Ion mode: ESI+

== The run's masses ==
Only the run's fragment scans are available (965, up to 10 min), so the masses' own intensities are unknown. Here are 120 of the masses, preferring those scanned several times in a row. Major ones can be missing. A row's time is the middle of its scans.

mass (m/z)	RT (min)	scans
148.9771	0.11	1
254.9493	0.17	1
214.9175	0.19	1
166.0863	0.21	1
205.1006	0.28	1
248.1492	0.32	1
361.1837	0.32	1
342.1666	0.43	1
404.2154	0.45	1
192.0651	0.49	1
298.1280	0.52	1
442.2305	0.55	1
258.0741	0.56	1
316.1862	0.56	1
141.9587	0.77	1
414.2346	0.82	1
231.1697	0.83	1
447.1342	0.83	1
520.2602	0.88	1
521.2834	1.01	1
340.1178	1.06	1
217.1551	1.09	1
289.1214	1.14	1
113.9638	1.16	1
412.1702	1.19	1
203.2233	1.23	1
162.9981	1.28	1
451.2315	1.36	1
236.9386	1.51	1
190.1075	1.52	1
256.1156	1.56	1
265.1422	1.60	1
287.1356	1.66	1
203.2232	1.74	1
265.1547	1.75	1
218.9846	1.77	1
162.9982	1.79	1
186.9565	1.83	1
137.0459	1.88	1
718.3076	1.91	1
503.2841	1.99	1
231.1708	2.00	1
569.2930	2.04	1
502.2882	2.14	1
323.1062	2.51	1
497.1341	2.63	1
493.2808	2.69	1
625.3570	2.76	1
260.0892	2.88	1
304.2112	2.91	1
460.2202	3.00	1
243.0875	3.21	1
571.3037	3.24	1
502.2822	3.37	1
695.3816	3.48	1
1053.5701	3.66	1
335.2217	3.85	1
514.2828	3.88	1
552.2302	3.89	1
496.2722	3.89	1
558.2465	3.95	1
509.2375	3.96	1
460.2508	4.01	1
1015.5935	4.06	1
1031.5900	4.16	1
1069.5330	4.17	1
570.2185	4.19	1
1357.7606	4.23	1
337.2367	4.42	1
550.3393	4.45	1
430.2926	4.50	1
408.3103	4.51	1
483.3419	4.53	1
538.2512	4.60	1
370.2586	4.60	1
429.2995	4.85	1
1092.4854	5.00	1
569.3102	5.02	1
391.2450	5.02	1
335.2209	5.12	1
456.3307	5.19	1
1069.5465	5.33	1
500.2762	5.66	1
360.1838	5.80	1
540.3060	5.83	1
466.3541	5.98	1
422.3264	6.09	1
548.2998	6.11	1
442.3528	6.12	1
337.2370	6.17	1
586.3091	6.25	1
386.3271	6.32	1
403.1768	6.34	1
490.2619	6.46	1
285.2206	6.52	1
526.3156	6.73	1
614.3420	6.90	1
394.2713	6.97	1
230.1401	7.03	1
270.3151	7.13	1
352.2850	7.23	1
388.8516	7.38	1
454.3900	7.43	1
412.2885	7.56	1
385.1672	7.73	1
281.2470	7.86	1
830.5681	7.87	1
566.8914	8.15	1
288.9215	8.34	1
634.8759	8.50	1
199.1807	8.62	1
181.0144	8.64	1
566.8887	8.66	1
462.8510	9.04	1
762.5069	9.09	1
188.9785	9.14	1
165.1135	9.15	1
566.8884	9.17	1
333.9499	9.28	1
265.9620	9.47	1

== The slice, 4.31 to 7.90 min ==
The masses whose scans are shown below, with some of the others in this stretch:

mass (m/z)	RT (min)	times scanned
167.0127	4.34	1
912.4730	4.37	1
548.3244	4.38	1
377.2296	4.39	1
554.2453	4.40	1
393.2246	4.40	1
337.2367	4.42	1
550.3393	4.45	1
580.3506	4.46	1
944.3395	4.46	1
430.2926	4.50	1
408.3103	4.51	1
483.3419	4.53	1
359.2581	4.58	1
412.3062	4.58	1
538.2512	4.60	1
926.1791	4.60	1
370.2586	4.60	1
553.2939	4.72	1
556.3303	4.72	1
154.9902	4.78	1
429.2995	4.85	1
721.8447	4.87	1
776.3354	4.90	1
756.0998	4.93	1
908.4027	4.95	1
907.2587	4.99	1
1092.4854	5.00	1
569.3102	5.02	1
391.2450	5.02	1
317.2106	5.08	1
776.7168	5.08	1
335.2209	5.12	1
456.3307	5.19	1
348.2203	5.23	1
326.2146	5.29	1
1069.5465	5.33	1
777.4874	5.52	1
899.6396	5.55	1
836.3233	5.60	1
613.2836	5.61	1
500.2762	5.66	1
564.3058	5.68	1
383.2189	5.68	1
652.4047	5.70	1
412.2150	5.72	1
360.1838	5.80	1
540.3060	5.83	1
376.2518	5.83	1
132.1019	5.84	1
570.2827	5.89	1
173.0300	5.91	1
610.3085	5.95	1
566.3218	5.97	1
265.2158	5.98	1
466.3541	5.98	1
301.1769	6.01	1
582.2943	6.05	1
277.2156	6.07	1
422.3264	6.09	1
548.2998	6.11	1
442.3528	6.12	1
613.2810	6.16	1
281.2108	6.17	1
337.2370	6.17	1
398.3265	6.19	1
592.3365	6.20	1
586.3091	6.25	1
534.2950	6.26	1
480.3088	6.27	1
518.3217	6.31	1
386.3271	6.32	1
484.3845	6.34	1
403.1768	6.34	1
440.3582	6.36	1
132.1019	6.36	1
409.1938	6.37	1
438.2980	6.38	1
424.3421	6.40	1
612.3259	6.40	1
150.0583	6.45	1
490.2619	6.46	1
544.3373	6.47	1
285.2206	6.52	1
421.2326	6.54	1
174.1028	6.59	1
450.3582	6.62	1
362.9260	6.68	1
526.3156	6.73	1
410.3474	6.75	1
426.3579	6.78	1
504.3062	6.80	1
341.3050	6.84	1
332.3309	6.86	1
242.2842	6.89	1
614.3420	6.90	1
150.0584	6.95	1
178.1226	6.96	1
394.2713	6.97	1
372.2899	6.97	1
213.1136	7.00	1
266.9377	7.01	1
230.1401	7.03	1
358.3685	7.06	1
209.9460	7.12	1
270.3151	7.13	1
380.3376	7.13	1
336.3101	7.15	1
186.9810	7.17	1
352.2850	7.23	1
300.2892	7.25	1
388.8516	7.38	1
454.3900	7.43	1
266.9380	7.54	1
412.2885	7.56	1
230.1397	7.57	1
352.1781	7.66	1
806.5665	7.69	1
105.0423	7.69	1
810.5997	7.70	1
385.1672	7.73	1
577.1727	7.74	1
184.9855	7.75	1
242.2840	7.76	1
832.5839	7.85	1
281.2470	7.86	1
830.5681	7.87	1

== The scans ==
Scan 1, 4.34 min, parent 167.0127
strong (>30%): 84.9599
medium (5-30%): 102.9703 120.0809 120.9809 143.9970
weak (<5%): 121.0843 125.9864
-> Reads as calcium adduct ion (CaC5H7N2O2+).

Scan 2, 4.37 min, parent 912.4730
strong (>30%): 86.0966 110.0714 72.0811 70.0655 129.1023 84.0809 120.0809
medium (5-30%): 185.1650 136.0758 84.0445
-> Small ions: 136.0758 C8H10NO+, 129.1023 C6H13N2O+, 120.0809 C8H10N+, 110.0714 C5H8N3+, 86.0966 C5H12N+, 84.0809 C5H10N+, 84.0445 C4H6NO+, 72.0811 C4H10N+, 70.0655 C4H8N+. Often a marker: 120.0809 (phenylalanine immonium), 110.0714 (histidine immonium), 86.0966 (leucine or isoleucine immonium); isomers are possible. No confident formula. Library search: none.

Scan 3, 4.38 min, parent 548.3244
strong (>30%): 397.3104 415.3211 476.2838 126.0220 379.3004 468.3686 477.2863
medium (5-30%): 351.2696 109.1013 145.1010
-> Likely formula C27H49NO8S ([M+H]+, ion C27H50NO8S+).
Fragment ions:
109.1013 C8H13+
126.0220 C2H8NO3S+
145.1010 C11H13+
351.2696 C25H35O+
468.3686 C27H50NO5+ (loss of SO3)
476.2838 C27H42NO4S+
477.2863 C24H45O7S+ (loss of C3H5NO)

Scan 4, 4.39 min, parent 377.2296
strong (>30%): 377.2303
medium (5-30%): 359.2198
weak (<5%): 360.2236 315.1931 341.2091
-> Tentatively dinoprost, CCCCCC(O)C=CC1C(O)CC(O)C1CC=CCCCC(=O)O (C20H34O5, [M+Na]+).
Structure candidates for C20H34O5 [M+Na]+, most likely first:
dinoprost, CCCCCC(O)C=CC1C(O)CC(O)C1CC=CCCCC(=O)O: 0.68
5-F2c-IsoP, CCCCCC=CCC1C(O)CC(O)C1C=CC(O)CCCC(=O)O: 0.05
CCCCCC1C(=O)CC(O)C1C=CC(O)CCCCCCC(=O)O: 0.04
CCC(O)C=CC1C(O)CC(O)C1CC=CCCCCCCC(=O)O: 0.04
not listed: 0.19
Fragment ions:
315.1931 C18H28NaO3+ (loss of C2H6O2)
359.2198 C20H32NaO4+ (loss of H2O)
377.2303 C20H34NaO5+ (precursor)

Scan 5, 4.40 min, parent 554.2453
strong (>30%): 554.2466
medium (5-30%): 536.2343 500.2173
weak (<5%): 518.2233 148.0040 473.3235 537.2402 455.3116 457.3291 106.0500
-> Mass differences fit H2O to 536.2343, 2 H2O to 518.2233. Small ions: 106.0500 C3H8NO3+. Tentative formulas, best first: C30H34F2N3O5+ 0.17. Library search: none.

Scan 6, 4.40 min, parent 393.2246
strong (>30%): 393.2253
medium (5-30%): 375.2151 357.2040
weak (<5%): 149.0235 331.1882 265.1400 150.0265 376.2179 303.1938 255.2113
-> Tentatively 6-keto-PGF1a, CCCCCC(O)C=CC1C(O)CC(O)C1CC(=O)CCCCC(=O)O (C20H34O6, [M+Na]+).
Structure candidates for C20H34O6 [M+Na]+, most likely first:
6-keto-PGF1a, CCCCCC(O)C=CC1C(O)CC(O)C1CC(=O)CCCCC(=O)O: 0.60
TXB2, CCCCCC(O)C=CC1OC(O)CC(O)C1CC=CCCCC(=O)O: 0.12
19R-Hydroxy-PGE1, CC(O)CCCC(O)C=CC1C(O)CC(=O)C1CCCCCCC(=O)O: 0.06
not listed: 0.22
Fragment ions:
149.0235 C8H5O3+
255.2113 C19H27+
265.1400 C13H22NaO4+
303.1938 C17H28NaO3+ (loss of C3H6O3)
331.1882 C18H28NaO4+ (loss of C2H6O2)
375.2151 C20H32NaO5+ (loss of H2O)
393.2253 C20H34NaO6+ (precursor)

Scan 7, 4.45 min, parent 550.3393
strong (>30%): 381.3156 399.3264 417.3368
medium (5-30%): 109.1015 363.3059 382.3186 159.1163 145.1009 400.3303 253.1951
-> Likely formula C27H48O8S ([M+NH4]+, ion C27H52NO8S+).

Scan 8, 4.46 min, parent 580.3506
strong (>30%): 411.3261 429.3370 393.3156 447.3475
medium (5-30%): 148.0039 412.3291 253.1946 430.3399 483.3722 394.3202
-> No confident formula. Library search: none.

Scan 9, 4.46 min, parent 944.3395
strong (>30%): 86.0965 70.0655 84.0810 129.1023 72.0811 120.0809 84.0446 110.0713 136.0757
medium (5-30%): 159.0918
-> Small ions: 159.0918 C10H11N2+, 129.1023 C6H13N2O+, 120.0809 C8H10N+, 110.0713 C5H8N3+, 86.0965 C5H12N+, 84.0810 C5H10N+, 84.0446 C4H6NO+, 72.0811 C4H10N+, 70.0655 C4H8N+. Often a marker: 159.0918 (tryptophan immonium), 120.0809 (phenylalanine immonium), 110.0713 (histidine immonium); isomers are possible. No confident formula. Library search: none.

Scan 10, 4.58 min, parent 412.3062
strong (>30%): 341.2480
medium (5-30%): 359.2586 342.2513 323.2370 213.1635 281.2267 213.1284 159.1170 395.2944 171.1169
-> Tentatively Norcholic acid, CC(CC(=O)O)C1CCC2C3C(O)CC4CC(O)CCC4(C)C3CC(O)C12C (C23H38O5, [M+NH4]+).
Structure candidates for C23H38O5 [M+NH4]+, most likely first:
Norcholic acid, CC(CC(=O)O)C1CCC2C3C(O)CC4CC(O)CCC4(C)C3CC(O)C12C: 0.53
CC(CCC(=O)O)C1CCC2C1C(O)CC1C2C(O)CC2CC(O)CCC21C: 0.08
CC(CCC(=O)O)C1CCC2C3C(O)CC4CC(O)CCC4C3CC(O)C12C: 0.05
Noravicholic acid, CC(CC(=O)O)C1C(O)CC2C3C(O)CC4CC(O)CCC4(C)C3CCC21C: 0.04
CC(CCC(=O)O)C1C(O)CC2C1CCC1C2C(O)CC2CC(O)CCC21C: 0.04
not listed: 0.26
Fragment ions:
159.1170 C12H15+
171.1169 C13H15+
213.1284 C15H17O+
213.1635 C16H21+
281.2267 C21H29+
323.2370 C23H31O+
341.2480 C23H33O2+
359.2586 C23H35O3+ (loss of 2 H2O + NH3)

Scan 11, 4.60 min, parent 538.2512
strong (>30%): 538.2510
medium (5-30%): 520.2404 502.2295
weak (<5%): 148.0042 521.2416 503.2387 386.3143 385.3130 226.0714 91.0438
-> Ion formula probably C30H34F2N3O4+. A better scan would help confirm this.
Structure candidates for C30H33F2N3O4 [M+H]+, most likely first:
CC(C)(O)c1ccc(CN2CCC(c3ccc4ncc(C5CCC(=O)NC5=O)cc4c3F)C(C)(O)C2)cc1F: 0.07
Cc1cccc(C(F)F)c1Oc1ccc(C(C)(C)O)cc1-c1cn(C)c(=O)c2[nH]c(C(=O)NC(C)(C)C)cc12: 0.04
not listed: 0.89
Fragment ions:
148.0042 C4H3FNO4+
502.2295 C30H30F2N3O2+ (loss of 2 H2O)
520.2404 C30H32F2N3O3+ (loss of H2O)
538.2510 C30H34F2N3O4+ (precursor)

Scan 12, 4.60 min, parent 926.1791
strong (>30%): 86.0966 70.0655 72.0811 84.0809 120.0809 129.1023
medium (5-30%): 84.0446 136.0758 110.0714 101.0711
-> Small ions: 136.0758 C8H10NO+, 129.1023 C6H13N2O+, 120.0809 C8H10N+, 110.0714 C5H8N3+, 101.0711 C4H9N2O+, 86.0966 C5H12N+, 84.0809 C5H10N+, 84.0446 C4H6NO+, 72.0811 C4H10N+, 70.0655 C4H8N+. Often a marker: 136.0758 (tyrosine immonium), 120.0809 (phenylalanine immonium), 110.0714 (histidine immonium); isomers are possible. No confident formula. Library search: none.

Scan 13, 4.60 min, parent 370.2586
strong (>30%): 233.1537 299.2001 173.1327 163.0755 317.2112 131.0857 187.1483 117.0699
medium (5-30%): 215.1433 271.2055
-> Ion formula C20H36NO5+; adduct and structure open.
Fragment ions:
117.0699 C9H9+
131.0857 C10H11+
163.0755 C10H11O2+
173.1327 C13H17+
187.1483 C14H19+
271.2055 C19H27O+
299.2001 C20H27O2+
317.2112 C20H29O3+ (loss of 2 H2O + NH3)

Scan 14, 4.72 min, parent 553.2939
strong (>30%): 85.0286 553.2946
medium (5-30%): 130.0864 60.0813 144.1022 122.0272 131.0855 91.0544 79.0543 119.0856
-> Small ions: 144.1022 C7H14NO2+, 131.0855 C10H11+, 130.0864 C6H12NO2+, 119.0856 C9H11+, 91.0544 C7H7+, 85.0286 C4H5O2+, 79.0543 C6H7+, 60.0813 C3H10N+. Often a marker: 85.0286 (the acylcarnitine marker); isomers are possible. Tentative formulas, best first: C28H45N2O7S+ 0.41. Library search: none.

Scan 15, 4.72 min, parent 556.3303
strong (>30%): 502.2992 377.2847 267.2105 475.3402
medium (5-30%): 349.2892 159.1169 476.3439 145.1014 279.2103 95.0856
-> Likely formula C29H49NO7S ([M+H]+, ion C29H50NO7S+).
Fragment ions:
95.0856 C7H11+
145.1014 C11H13+
159.1169 C12H15+
267.2105 C20H27+
279.2103 C21H27+
349.2892 C26H37+
377.2847 C27H37O+
475.3402 C29H47O5+ (loss of H3NO2S)
502.2992 C29H44NO4S+ (loss of 3 H2O)

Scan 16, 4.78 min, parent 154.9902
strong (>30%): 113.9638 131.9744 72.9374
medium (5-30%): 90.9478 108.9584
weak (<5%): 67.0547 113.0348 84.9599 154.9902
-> Reads as inorganic or metal-containing ion.

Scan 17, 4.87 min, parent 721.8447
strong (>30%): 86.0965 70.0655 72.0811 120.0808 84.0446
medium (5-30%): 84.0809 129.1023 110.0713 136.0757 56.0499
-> Small ions: 136.0757 C8H10NO+, 129.1023 C6H13N2O+, 120.0808 C8H10N+, 110.0713 C5H8N3+, 86.0965 C5H12N+, 84.0809 C5H10N+, 84.0446 C4H6NO+, 72.0811 C4H10N+, 70.0655 C4H8N+, 56.0499 C3H6N+. Often a marker: 136.0757 (tyrosine immonium), 120.0808 (phenylalanine immonium), 110.0713 (histidine immonium); isomers are possible. No confident formula. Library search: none.

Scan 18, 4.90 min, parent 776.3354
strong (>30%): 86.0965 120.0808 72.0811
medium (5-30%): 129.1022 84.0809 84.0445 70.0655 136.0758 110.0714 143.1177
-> Small ions: 136.0758 C8H10NO+, 129.1022 C6H13N2O+, 120.0808 C8H10N+, 110.0714 C5H8N3+, 86.0965 C5H12N+, 84.0809 C5H10N+, 84.0445 C4H6NO+, 72.0811 C4H10N+, 70.0655 C4H8N+. Often a marker: 136.0758 (tyrosine immonium), 120.0808 (phenylalanine immonium), 110.0714 (histidine immonium); isomers are possible. No confident formula. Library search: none.

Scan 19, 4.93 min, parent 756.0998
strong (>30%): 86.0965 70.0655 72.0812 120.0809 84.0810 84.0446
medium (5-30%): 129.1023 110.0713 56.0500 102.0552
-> Small ions: 129.1023 C6H13N2O+, 120.0809 C8H10N+, 110.0713 C5H8N3+, 102.0552 C4H8NO2+, 86.0965 C5H12N+, 84.0810 C5H10N+, 84.0446 C4H6NO+, 72.0812 C4H10N+, 70.0655 C4H8N+, 56.0500 C3H6N+. Often a marker: 120.0809 (phenylalanine immonium), 110.0713 (histidine immonium), 86.0965 (leucine or isoleucine immonium); isomers are possible. No confident formula. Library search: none.

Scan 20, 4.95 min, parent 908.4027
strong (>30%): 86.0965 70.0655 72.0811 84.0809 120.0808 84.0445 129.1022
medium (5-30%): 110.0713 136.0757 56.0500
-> Small ions: 136.0757 C8H10NO+, 129.1022 C6H13N2O+, 120.0808 C8H10N+, 110.0713 C5H8N3+, 86.0965 C5H12N+, 84.0809 C5H10N+, 84.0445 C4H6NO+, 72.0811 C4H10N+, 70.0655 C4H8N+, 56.0500 C3H6N+. Often a marker: 136.0757 (tyrosine immonium), 120.0808 (phenylalanine immonium), 110.0713 (histidine immonium); isomers are possible. No confident formula. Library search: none.

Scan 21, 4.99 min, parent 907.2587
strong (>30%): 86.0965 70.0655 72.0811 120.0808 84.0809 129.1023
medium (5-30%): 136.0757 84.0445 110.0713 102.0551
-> Small ions: 136.0757 C8H10NO+, 129.1023 C6H13N2O+, 120.0808 C8H10N+, 110.0713 C5H8N3+, 102.0551 C4H8NO2+, 86.0965 C5H12N+, 84.0809 C5H10N+, 84.0445 C4H6NO+, 72.0811 C4H10N+, 70.0655 C4H8N+. Often a marker: 136.0757 (tyrosine immonium), 120.0808 (phenylalanine immonium), 110.0713 (histidine immonium); isomers are possible. No confident formula. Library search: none.

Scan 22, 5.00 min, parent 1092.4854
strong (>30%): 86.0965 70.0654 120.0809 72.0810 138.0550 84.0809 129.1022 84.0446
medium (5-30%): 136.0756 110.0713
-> Small ions: 138.0550 C7H8NO2+, 120.0809 C8H10N+, 110.0713 C5H8N3+, 86.0965 C5H12N+, 84.0809 C5H10N+, 84.0446 C4H6NO+, 72.0810 C4H10N+, 70.0654 C4H8N+. Often a marker: 120.0809 (phenylalanine immonium), 110.0713 (histidine immonium), 86.0965 (leucine or isoleucine immonium); isomers are possible. No confident formula. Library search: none.

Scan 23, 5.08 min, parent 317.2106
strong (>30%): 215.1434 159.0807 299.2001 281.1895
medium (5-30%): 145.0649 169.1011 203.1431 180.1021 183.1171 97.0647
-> Ion formula C20H29O3+; adduct and structure open.
Fragment ions:
97.0647 C6H9O+
145.0649 C10H9O+
159.0807 C11H11O+
169.1011 C13H13+
183.1171 C14H15+
203.1431 C14H19O+
215.1434 C15H19O+
281.1895 C20H25O+ (loss of 2 H2O)
299.2001 C20H27O2+ (loss of H2O)

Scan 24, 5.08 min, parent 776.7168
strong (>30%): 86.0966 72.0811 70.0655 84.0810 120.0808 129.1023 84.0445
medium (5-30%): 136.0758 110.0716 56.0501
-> Small ions: 136.0758 C8H10NO+, 129.1023 C6H13N2O+, 120.0808 C8H10N+, 86.0966 C5H12N+, 84.0810 C5H10N+, 84.0445 C4H6NO+, 72.0811 C4H10N+, 70.0655 C4H8N+, 56.0501 C3H6N+. Often a marker: 136.0758 (tyrosine immonium), 120.0808 (phenylalanine immonium), 86.0966 (leucine or isoleucine immonium); isomers are possible. No confident formula. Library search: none.

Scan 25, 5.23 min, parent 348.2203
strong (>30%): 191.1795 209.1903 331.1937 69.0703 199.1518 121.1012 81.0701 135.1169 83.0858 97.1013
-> Ion formula C17H34NO4S+; adduct and structure open.
Fragment ions:
69.0703 C5H9+
81.0701 C6H9+
83.0858 C6H11+
97.1013 C7H13+
121.1012 C9H13+
135.1169 C10H15+
191.1795 C14H23+
199.1518 C12H23S+
209.1903 C14H25O+
331.1937 C17H31O4S+ (loss of NH3)

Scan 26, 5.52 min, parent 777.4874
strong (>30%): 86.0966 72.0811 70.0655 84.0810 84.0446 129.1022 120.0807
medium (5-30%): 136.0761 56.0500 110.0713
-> Small ions: 136.0761 C8H10NO+, 129.1022 C6H13N2O+, 120.0807 C8H10N+, 110.0713 C5H8N3+, 86.0966 C5H12N+, 84.0810 C5H10N+, 84.0446 C4H6NO+, 72.0811 C4H10N+, 70.0655 C4H8N+, 56.0500 C3H6N+. Often a marker: 136.0761 (tyrosine immonium), 120.0807 (phenylalanine immonium), 86.0966 (leucine or isoleucine immonium); isomers are possible. No confident formula. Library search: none.

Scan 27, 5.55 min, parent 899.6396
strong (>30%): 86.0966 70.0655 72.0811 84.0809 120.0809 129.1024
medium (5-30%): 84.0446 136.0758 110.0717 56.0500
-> Small ions: 136.0758 C8H10NO+, 129.1024 C6H13N2O+, 120.0809 C8H10N+, 86.0966 C5H12N+, 84.0809 C5H10N+, 84.0446 C4H6NO+, 72.0811 C4H10N+, 70.0655 C4H8N+, 56.0500 C3H6N+. Often a marker: 136.0758 (tyrosine immonium), 120.0809 (phenylalanine immonium), 86.0966 (leucine or isoleucine immonium); isomers are possible. No confident formula. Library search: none.

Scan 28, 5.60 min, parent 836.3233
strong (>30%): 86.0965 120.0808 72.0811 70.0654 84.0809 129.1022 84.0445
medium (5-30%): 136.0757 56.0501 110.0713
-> Small ions: 129.1022 C6H13N2O+, 120.0808 C8H10N+, 110.0713 C5H8N3+, 86.0965 C5H12N+, 84.0809 C5H10N+, 84.0445 C4H6NO+, 72.0811 C4H10N+, 70.0654 C4H8N+, 56.0501 C3H6N+. Often a marker: 120.0808 (phenylalanine immonium), 110.0713 (histidine immonium), 86.0965 (leucine or isoleucine immonium); isomers are possible. No confident formula. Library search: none.

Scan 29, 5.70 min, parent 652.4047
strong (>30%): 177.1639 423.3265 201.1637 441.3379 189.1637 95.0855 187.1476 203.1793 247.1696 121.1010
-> Likely formula C35H54O10 ([M+NH4]+, ion C35H58NO10+).
Fragment ions:
95.0855 C7H11+
121.1010 C9H13+
177.1639 C13H21+
187.1476 C14H19+
189.1637 C14H21+
201.1637 C15H21+
203.1793 C15H23+
247.1696 C16H23O2+
423.3265 C29H43O2+
441.3379 C29H45O3+

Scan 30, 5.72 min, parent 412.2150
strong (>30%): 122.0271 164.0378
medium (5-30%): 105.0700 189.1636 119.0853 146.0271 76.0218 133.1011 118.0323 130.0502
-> Likely formula C21H33NO5S ([M+H]+, ion C21H34NO5S+).
Structure candidates for C21H33NO5S [M+H]+, most likely first:
CCCCCCCC=CC=CC=CC(CC(=O)O)SCC(NC(C)=O)C(=O)O (in silico): 0.14
CCCCCC=CC=CC=CC(CCCC(=O)O)SCC(NC(C)=O)C(=O)O (in silico): 0.03
not listed: 0.83
Fragment ions:
76.0218 C2H6NS+
105.0700 C8H9+
118.0323 C4H8NOS+
119.0853 C9H11+
122.0271 C3H8NO2S+
130.0502 C5H8NO3+
133.1011 C10H13+
146.0271 C5H8NO2S+
164.0378 C5H10NO3S+
189.1636 C14H21+

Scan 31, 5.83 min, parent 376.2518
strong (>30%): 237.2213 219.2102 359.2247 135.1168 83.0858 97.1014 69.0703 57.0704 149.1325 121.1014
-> Ion formula C19H38NO4S+; adduct and structure open.
Fragment ions:
57.0704 C4H9+
69.0703 C5H9+
83.0858 C6H11+
97.1014 C7H13+
121.1014 C9H13+
135.1168 C10H15+
149.1325 C11H17+
219.2102 C16H27+
237.2213 C16H29O+
359.2247 C19H35O4S+ (loss of NH3)

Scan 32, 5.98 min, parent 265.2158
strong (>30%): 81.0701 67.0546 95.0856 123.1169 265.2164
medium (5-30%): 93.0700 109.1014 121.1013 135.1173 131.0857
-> Ion formula C17H29O2+; adduct and structure open. Likely class: Fatty Acyls.
Fragment ions:
67.0546 C5H7+
81.0701 C6H9+
93.0700 C7H9+
95.0856 C7H11+
109.1014 C8H13+
121.1013 C9H13+
123.1169 C9H15+
131.0857 C10H11+
135.1173 C10H15+
265.2164 C17H29O2+ (precursor)

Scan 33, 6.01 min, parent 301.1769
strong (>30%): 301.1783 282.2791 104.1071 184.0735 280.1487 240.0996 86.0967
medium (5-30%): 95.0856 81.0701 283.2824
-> Small ions: 104.1071 C5H14NO+, 95.0856 C7H11+, 86.0967 C5H12N+, 81.0701 C6H9+. Often a marker: 104.1071 (choline); isomers are possible. No confident formula. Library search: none.

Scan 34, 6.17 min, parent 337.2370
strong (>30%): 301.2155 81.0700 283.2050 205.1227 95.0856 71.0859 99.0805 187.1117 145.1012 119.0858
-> Ion formula C20H33O4+; adduct and structure open.
Fragment ions:
71.0859 C5H11+
81.0700 C6H9+
95.0856 C7H11+
99.0805 C6H11O+
119.0858 C9H11+
145.1012 C11H13+
205.1227 C13H17O2+
283.2050 C20H27O+ (loss of 3 H2O)
301.2155 C20H29O2+ (loss of 2 H2O)

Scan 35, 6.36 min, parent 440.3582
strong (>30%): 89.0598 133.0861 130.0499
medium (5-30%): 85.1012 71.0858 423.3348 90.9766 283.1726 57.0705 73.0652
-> Ion formula C22H50NO7+; adduct and structure open.
Fragment ions:
57.0705 C4H9+
71.0858 C5H11+
73.0652 C4H9O+
85.1012 C6H13+
89.0598 C4H9O2+
133.0861 C6H13O3+

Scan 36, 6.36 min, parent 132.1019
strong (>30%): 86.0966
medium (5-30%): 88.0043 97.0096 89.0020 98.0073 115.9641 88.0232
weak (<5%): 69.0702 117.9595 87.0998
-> Likely formula C6H13NO2 ([M+H]+, ion C6H14NO2+).
Structure candidates for C6H13NO2 [M+H]+, most likely first:
Leucine, CC(C)CC(N)C(=O)O: 0.13
Isoleucine, CCC(C)C(N)C(=O)O: 0.06
Norleucine, CCCCC(N)C(=O)O: 0.04
not listed: 0.77
Fragment ions:
86.0966 C5H12N+ (loss of CH2O2)

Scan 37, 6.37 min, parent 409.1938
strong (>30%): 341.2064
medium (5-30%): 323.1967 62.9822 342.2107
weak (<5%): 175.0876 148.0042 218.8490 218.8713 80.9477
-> Tentative formulas, best first: C18H30N2NaO7+ 0.09. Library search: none.

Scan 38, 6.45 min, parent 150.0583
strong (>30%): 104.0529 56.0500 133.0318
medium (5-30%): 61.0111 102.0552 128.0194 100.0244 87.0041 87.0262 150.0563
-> Methionine, C5H11NO2S, [M+H]+, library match (level 2). SMILES CSCCC(N)C(=O)O.
Fragment ions:
56.0500 C3H6N+ (loss of C2H6O2S)
61.0111 C2H5S+ (loss of C3H7NO2)
87.0262 C4H7S+ (loss of CH5NO2)
102.0552 C4H8NO2+ (loss of CH4S)
104.0529 C4H10NS+ (loss of CH2O2)
133.0318 C5H9O2S+ (loss of NH3)

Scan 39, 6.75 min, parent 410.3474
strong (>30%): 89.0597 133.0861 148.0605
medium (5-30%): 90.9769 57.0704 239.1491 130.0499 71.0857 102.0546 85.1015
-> Ion formula C21H48NO6+; adduct and structure open.
Fragment ions:
57.0704 C4H9+
71.0857 C5H11+
85.1015 C6H13+
239.1491 C10H23O6+

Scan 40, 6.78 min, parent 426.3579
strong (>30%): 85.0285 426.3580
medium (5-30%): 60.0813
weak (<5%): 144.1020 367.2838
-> Ion formula C25H48NO4+; adduct and structure open. Likely class: Fatty Acyls.
Fragment ions:
60.0813 C3H10N+
85.0285 C4H5O2+
426.3580 C25H48NO4+ (precursor)

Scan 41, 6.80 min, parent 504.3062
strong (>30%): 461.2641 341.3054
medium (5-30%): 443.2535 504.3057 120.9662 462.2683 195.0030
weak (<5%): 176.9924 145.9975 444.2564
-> Lipid LPE 18:0 (C23H48NO7P, [M+Na]+), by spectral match.
Fragment ions:
145.9975 C2H6NNaO3P+
176.9924 C3H7NaO5P+
195.0030 C3H9NaO6P+
341.3054 C21H41O3+
443.2535 C21H41NaO6P+ (loss of C2H7NO)
461.2641 C21H43NaO7P+ (loss of C2H5N)
504.3057 C23H48NNaO7P+ (precursor)

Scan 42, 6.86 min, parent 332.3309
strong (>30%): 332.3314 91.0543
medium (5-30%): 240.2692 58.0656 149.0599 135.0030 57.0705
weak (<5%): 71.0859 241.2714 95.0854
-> [M]+ of C23H42N: Benzyl-dimethyl-tetradecylammonium, CCCCCCCCCCCCCC[N+](C)(C)Cc1ccccc1, or an isomer much like it. Likely class: Benzene and substituted derivatives.
Fragment ions:
57.0705 C4H9+
58.0656 C3H8N+
71.0859 C5H11+
91.0543 C7H7+
95.0854 C7H11+
240.2692 C16H34N+ (loss of C7H8)
332.3314 C23H42N+ (precursor)

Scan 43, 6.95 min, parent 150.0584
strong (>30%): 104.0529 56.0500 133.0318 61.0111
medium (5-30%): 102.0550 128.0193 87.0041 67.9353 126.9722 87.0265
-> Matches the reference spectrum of Methionine. Formula C5H11NO2S, ion [M+H]+, structure CSCCC(N)C(=O)O.
Fragment ions:
56.0500 C3H6N+ (loss of C2H6O2S)
61.0111 C2H5S+ (loss of C3H7NO2)
87.0265 C4H7S+ (loss of CH5NO2)
102.0550 C4H8NO2+ (loss of CH4S)
104.0529 C4H10NS+ (loss of CH2O2)
133.0318 C5H9O2S+ (loss of NH3)

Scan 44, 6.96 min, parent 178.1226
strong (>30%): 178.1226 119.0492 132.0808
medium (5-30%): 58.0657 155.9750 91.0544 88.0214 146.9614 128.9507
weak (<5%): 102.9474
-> Ion formula C11H16NO+; adduct and structure open.
Structure candidates for C11H16NO [M]+, most likely first:
trimethyl(phenacyl)azanium, C[N+](C)(C)CC(=O)c1ccccc1: 0.29
(2-formylphenyl)methyl-trimethylazanium, C[N+](C)(C)Cc1ccccc1C=O: 0.27
not listed: 0.44
Fragment ions:
58.0657 C3H8N+
91.0544 C7H7+ (loss of C4H9NO)
119.0492 C8H7O+ (loss of C3H9N)
132.0808 C9H10N+ (loss of C2H6O)
178.1226 C11H16NO+ (precursor)

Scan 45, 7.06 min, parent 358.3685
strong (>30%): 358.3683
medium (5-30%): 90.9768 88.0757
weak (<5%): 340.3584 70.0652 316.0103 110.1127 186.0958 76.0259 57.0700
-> Ion formula probably C22H48NO2+.

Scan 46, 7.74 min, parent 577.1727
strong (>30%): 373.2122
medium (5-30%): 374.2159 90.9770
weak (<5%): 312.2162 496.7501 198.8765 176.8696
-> Tentative formulas, best first: C27H28F3N4O5S+ 0.18. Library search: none.

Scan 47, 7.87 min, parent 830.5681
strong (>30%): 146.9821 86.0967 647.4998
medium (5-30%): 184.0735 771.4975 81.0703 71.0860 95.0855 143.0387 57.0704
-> Likely formula C46H82NO8P ([M+Na]+, ion C46H82NNaO8P+).
Fragment ions:
57.0704 C4H9+
71.0860 C5H11+
81.0703 C6H9+
86.0967 C5H12N+
95.0855 C7H11+
146.9821 C2H5NaO4P+
771.4975 C43H73NaO8P+ (loss of C3H9N)

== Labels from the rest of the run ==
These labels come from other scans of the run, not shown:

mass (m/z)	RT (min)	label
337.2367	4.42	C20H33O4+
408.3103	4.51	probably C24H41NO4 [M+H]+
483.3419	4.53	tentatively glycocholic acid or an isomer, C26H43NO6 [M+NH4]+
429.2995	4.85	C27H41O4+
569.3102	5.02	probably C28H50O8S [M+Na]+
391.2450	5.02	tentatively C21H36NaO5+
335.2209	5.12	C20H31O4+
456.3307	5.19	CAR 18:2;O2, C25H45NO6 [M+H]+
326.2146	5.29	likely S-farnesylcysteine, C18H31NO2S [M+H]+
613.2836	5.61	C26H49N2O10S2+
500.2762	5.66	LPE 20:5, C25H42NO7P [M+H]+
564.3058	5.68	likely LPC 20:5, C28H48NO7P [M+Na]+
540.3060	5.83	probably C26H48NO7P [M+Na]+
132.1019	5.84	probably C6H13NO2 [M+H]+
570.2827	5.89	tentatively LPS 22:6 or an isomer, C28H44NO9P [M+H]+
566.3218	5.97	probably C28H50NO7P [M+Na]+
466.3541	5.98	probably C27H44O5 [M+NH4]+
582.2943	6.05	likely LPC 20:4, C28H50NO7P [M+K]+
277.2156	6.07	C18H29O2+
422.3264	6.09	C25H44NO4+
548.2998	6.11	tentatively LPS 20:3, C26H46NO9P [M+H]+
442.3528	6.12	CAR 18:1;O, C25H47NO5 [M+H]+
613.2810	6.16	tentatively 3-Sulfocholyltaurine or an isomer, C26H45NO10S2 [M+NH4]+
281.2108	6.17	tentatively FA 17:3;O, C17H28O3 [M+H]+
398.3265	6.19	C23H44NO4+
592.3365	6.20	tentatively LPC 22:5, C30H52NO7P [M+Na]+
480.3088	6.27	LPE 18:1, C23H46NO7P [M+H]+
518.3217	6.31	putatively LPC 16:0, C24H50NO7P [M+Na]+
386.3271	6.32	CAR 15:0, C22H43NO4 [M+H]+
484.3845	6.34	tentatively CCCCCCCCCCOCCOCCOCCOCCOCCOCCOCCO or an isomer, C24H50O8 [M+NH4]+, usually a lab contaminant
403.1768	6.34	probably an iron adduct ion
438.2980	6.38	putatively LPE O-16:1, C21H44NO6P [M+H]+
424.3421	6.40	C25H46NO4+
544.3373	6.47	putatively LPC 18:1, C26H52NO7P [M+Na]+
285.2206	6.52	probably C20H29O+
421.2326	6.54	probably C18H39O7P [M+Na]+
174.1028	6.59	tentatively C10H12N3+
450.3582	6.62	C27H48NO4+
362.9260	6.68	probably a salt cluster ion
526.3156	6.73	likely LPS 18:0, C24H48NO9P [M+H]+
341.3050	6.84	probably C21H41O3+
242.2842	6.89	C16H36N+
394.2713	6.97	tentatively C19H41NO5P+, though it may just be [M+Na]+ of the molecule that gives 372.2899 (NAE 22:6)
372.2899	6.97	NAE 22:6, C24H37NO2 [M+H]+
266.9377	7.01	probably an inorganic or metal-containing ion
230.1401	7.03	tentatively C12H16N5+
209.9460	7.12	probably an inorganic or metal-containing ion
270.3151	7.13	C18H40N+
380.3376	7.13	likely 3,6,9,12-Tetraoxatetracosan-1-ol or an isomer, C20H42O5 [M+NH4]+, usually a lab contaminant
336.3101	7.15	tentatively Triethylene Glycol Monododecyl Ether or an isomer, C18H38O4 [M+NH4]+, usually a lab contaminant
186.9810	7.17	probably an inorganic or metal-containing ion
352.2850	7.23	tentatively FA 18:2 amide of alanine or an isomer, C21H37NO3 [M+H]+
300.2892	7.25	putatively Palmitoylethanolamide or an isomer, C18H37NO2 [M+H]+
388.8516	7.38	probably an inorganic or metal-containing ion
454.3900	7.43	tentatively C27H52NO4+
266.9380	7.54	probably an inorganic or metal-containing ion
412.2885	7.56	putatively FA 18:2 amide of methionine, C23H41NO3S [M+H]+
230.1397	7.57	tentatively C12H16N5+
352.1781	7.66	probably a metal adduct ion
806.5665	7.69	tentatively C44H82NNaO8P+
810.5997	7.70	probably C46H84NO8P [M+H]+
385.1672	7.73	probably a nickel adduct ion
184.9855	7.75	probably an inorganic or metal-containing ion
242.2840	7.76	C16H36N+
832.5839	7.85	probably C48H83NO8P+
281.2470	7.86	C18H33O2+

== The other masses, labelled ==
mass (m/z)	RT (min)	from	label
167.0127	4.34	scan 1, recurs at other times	probably a calcium adduct ion (perhaps background, or a peak's tail)
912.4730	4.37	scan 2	unknown
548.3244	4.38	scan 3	probably C27H49NO8S [M+H]+
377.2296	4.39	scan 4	tentatively dinoprost, C20H34O5 [M+Na]+
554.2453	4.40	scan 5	unknown
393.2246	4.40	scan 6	tentatively 6-keto-PGF1a, C20H34O6 [M+Na]+
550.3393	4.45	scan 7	probably C27H48O8S [M+NH4]+
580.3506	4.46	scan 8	unknown
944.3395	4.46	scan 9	unknown
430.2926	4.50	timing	probably [M+H-2H2O]+ of the molecule that gives 483.3419 (tentatively glycocholic acid or an isomer)
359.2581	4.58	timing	probably [M+H-2H2O]+ of the molecule that gives 412.3062 (tentatively Norcholic acid)
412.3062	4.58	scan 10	tentatively Norcholic acid, C23H38O5 [M+NH4]+
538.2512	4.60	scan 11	tentatively C30H34F2N3O4+
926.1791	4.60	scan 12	unknown
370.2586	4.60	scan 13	C20H36NO5+
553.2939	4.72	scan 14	unknown
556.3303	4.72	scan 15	probably C29H49NO7S [M+H]+
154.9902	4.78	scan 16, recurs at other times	probably an inorganic or metal-containing ion (perhaps background, or a peak's tail)
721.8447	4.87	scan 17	unknown
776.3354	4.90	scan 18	unknown
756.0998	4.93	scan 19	unknown
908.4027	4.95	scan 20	unknown
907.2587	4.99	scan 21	unknown
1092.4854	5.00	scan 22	unknown
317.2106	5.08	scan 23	C20H29O3+
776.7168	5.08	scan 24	unknown
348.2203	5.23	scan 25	C17H34NO4S+
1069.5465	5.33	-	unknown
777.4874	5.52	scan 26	unknown
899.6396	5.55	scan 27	unknown
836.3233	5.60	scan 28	unknown
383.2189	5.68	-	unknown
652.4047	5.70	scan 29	probably C35H54O10 [M+NH4]+
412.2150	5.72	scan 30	probably C21H33NO5S [M+H]+
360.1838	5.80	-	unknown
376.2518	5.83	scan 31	C19H38NO4S+
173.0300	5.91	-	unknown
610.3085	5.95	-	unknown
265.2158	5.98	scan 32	C17H29O2+
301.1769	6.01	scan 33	unknown
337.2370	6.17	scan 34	C20H33O4+
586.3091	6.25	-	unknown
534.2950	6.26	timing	probably [M+K]+ of the molecule that gives 518.3217 (putatively LPC 16:0)
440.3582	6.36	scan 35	C22H50NO7+
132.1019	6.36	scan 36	probably C6H13NO2 [M+H]+
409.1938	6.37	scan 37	unknown
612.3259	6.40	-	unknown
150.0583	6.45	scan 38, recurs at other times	putatively Methionine, C5H11NO2S [M+H]+ (perhaps background, or a peak's tail)
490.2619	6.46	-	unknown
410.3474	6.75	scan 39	C21H48NO6+
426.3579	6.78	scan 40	C25H48NO4+
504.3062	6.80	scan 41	putatively LPE 18:0, C23H48NO7P [M+Na]+
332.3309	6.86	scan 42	Benzyl-dimethyl-tetradecylammonium or an isomer, C23H42N [M]+, usually a lab contaminant
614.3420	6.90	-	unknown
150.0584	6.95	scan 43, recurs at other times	putatively Methionine, C5H11NO2S [M+H]+ (perhaps background, or a peak's tail)
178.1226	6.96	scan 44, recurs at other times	C11H16NO+ (perhaps background, or a peak's tail)
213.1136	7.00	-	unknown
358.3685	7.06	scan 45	tentatively C22H48NO2+
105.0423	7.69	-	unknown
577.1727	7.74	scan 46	unknown
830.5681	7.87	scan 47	probably C46H82NO8P [M+Na]+

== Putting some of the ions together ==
- At 4.53 min, 2 masses probably come from one molecule, tentatively glycocholic acid or an isomer (C26H43NO6): 483.3419 [M+NH4]+ and 430.2926 [M+H-2H2O]+.
- At 4.58 min, 2 masses probably come from one molecule, tentatively Norcholic acid (C23H38O5): 412.3062 [M+NH4]+ and 359.2581 [M+H-2H2O]+.
- At 6.31 min, 2 masses probably come from one molecule, putatively LPC 16:0 (C24H50NO7P): 518.3217 [M+Na]+ and 534.2950 [M+K]+.